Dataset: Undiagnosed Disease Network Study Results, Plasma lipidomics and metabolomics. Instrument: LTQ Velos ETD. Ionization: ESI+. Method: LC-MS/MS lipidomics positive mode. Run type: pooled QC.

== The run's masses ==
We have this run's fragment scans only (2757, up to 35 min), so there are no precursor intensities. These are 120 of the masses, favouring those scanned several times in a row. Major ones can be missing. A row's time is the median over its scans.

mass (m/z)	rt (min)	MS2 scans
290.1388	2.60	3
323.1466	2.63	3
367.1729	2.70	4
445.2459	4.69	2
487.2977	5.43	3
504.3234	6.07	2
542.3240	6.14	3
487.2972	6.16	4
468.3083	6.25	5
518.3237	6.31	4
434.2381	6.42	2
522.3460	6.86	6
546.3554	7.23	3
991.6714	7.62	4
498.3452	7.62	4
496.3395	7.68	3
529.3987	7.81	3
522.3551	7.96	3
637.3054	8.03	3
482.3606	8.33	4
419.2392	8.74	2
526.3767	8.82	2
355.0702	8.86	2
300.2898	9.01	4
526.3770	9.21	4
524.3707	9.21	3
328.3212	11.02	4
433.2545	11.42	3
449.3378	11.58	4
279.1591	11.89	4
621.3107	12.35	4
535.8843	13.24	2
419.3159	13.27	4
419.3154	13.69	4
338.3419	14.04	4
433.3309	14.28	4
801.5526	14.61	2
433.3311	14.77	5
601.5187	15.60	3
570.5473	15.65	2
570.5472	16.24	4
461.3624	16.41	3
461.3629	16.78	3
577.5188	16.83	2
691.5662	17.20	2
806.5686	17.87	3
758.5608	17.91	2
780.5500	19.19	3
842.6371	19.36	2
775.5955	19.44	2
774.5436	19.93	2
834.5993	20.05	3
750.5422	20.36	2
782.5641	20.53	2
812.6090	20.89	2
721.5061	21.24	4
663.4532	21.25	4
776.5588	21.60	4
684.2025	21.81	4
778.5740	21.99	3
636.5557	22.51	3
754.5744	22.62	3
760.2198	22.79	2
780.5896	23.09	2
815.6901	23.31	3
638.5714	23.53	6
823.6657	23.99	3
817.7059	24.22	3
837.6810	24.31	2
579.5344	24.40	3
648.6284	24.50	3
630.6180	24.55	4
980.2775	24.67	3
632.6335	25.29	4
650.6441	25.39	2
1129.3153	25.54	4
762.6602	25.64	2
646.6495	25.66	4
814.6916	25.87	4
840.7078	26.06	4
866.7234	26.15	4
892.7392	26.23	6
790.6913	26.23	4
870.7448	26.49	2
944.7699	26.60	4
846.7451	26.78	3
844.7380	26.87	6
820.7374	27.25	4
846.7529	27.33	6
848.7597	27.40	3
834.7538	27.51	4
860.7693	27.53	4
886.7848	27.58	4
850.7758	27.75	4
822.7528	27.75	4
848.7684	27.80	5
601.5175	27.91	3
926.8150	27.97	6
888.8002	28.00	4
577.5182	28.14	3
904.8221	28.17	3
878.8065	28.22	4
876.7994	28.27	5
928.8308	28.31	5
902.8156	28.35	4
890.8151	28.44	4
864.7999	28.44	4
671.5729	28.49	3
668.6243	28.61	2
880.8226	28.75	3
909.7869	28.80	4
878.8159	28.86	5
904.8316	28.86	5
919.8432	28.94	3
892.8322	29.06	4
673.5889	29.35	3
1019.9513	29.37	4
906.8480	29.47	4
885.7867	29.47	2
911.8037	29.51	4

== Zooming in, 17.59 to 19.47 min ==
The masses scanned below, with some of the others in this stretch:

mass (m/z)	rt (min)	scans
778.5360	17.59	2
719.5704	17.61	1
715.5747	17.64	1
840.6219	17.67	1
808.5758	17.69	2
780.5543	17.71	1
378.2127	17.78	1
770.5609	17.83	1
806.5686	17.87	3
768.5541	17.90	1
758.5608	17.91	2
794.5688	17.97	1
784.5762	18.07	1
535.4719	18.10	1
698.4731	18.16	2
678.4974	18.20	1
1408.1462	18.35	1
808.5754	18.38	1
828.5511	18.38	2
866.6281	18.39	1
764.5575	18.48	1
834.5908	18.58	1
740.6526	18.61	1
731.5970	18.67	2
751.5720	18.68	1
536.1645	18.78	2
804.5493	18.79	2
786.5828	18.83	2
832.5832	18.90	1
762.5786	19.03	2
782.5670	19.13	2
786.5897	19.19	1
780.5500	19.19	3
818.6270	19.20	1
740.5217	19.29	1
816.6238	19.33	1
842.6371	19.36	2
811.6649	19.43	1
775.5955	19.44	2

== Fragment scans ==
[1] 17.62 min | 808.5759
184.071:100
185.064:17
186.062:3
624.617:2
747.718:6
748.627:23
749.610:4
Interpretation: Best ion formula, uncertain: C46H81NO8P+. What was isolated is the M+2 isotope of that ion.

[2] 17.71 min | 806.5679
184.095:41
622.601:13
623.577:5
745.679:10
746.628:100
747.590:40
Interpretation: Best ion formula, uncertain: C46H81NO8P+. This scan alone may not settle the call. Much of the strong signal is not assigned to this ion.

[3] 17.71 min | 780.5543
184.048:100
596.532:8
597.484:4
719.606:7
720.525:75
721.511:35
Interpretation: Best ion formula, uncertain: C44H79NO8P+. This scan alone may not settle the call.

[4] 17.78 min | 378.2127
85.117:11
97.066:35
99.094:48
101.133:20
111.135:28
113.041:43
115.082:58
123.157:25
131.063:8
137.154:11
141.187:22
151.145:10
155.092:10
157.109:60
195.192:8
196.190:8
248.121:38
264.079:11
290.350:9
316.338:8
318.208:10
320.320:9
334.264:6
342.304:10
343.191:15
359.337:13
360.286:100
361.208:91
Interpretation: Best ion formula, uncertain: C17H32NO8+. This scan alone may not settle the call.

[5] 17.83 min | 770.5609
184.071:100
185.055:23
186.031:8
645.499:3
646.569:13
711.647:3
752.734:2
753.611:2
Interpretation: Best ion formula, uncertain: C43H79NO8P+. What was isolated is the M+2 isotope of that ion.

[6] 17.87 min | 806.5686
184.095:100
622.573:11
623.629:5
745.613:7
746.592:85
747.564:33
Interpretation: Best ion formula, uncertain: C46H81NO8P+.

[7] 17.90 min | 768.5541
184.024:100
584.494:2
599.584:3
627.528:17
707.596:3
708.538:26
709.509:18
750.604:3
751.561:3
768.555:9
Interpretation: Best ion formula, uncertain: C43H79NO8P+. This scan alone may not settle the call.
Annotated peaks:
m/z 768.555 precursor
m/z 184.024 C7H6NO5+

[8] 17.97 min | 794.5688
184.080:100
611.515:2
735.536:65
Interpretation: Best ion formula, uncertain: C45H81NO8P+. This scan alone may not settle the call.

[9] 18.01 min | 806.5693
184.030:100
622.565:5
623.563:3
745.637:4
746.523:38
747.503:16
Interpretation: Best ion formula, uncertain: C46H81NO8P+. This scan alone may not settle the call.

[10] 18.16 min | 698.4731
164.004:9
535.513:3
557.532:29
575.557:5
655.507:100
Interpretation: The ion is C36H70NNaO8P+. This scan alone may not settle the call. Much of the strong signal is not assigned to this ion.

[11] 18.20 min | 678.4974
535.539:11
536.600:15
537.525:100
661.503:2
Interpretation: Best ion formula, uncertain: C36H71NO8P+. What was isolated is the M+2 isotope of that ion.

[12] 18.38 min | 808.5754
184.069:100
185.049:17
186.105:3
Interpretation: The ion is C46H81NO8P+. What was isolated is the M+2 isotope of that ion.

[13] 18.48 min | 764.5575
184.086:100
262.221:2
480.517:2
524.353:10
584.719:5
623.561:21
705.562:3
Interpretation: Best ion formula, uncertain: C44H79NO7P+. This scan alone may not settle the call.

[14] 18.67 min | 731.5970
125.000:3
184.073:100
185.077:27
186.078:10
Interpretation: Best ion formula, uncertain: C41H82N2O6P+. What was isolated is the M+2 isotope of that ion.

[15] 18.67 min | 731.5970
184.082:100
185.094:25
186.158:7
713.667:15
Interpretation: Best ion formula, uncertain: C41H82N2O6P+. What was isolated is the M+2 isotope of that ion.

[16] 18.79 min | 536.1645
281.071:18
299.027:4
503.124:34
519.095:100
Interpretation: Likely siloxane background ion. This scan alone may not settle the call.

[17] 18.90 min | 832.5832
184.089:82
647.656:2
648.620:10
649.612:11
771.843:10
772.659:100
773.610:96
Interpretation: Best ion formula, uncertain: C48H83NO8P+. This scan alone may not settle the call.

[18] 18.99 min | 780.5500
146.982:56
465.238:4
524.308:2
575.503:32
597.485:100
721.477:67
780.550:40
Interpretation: Ion C42H80NNaO8P+, likely [M+Na]+ of C42H80NO8P; structure open. Likely class: Glycerophospholipids.
Annotated peaks:
m/z 780.550 precursor
m/z 721.477 C39H71NaO8P+ loss of C3H9N
m/z 146.982 C2H5NaO4P+

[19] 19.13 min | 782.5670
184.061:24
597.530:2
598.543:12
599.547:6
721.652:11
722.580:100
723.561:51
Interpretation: Best ion formula, uncertain: C44H81NO8P+. This scan alone may not settle the call.

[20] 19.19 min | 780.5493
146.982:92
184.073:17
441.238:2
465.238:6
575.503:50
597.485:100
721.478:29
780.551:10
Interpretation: Ion C42H80NNaO8P+, likely [M+Na]+ of C42H80NO8P; structure open. Likely class: Glycerophospholipids.
Annotated peaks:
m/z 780.551 precursor
m/z 721.478 C39H71NaO8P+ loss of C3H9N
m/z 575.503 C37H67O4+
m/z 465.238 C23H39NaO6P+
m/z 146.982 C2H5NaO4P+

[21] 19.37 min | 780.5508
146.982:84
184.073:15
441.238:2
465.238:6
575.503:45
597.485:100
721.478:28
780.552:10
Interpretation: Ion C42H80NNaO8P+, likely [M+Na]+ of C42H80NO8P; structure open.
Annotated peaks:
m/z 780.552 precursor
m/z 721.478 C39H71NaO8P+ loss of C3H9N
m/z 575.503 C37H67O4+
m/z 465.238 C23H39NaO6P+
m/z 146.982 C2H5NaO4P+

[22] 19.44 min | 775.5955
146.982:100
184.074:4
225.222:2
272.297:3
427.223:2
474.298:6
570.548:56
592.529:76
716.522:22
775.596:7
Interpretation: Best ion formula, uncertain: C42H84N2O8P+. This scan alone may not settle the call.
Annotated peaks:
m/z 775.596 precursor
m/z 716.522 C39H75NO8P+ loss of C3H9N
m/z 592.529 C37H70NO4+
m/z 474.298 C24H45NO6P+
m/z 184.074 C5H15NO4P+

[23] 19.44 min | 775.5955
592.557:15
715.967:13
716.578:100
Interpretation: Best ion formula, uncertain: C42H84N2O8P+.

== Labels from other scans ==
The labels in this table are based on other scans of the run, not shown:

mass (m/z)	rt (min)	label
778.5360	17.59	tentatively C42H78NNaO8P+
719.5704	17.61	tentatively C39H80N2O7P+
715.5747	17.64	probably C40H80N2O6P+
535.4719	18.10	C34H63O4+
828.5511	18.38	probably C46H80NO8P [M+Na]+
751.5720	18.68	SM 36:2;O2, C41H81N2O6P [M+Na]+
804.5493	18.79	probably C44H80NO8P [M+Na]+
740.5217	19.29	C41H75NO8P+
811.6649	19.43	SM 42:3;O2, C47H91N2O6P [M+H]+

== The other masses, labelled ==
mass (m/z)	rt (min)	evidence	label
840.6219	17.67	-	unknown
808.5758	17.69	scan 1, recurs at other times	perhaps an isotope peak of C46H81NO8P+ (perhaps background, or a peak's tail)
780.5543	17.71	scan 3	tentatively C44H79NO8P+
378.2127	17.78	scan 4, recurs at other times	tentatively C17H32NO8+ (perhaps background, or a peak's tail)
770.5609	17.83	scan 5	perhaps an isotope peak of C43H79NO8P+
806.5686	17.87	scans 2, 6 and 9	tentatively C46H81NO8P+ (the spectrum may be mixed)
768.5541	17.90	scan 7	tentatively C43H79NO8P+
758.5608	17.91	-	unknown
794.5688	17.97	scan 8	tentatively C45H81NO8P+
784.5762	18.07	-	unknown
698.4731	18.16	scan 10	probably C36H70NNaO8P+ (the spectrum may be mixed)
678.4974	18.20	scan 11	perhaps an isotope peak of C36H71NO8P+
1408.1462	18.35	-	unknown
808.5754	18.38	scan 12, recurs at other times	perhaps an isotope peak of C46H81NO8P+ (perhaps background, or a peak's tail)
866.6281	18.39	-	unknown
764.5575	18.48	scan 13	tentatively C44H79NO7P+
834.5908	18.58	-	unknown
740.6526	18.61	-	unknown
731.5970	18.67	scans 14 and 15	perhaps an isotope peak of C41H82N2O6P+
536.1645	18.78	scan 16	probably a siloxane background ion
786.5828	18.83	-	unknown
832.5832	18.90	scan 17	tentatively C48H83NO8P+
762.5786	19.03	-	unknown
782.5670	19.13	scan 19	tentatively C44H81NO8P+
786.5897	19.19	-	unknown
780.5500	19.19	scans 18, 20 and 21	probably C42H80NO8P [M+Na]+
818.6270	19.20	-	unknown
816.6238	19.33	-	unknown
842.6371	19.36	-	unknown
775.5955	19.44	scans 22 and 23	tentatively C42H84N2O8P+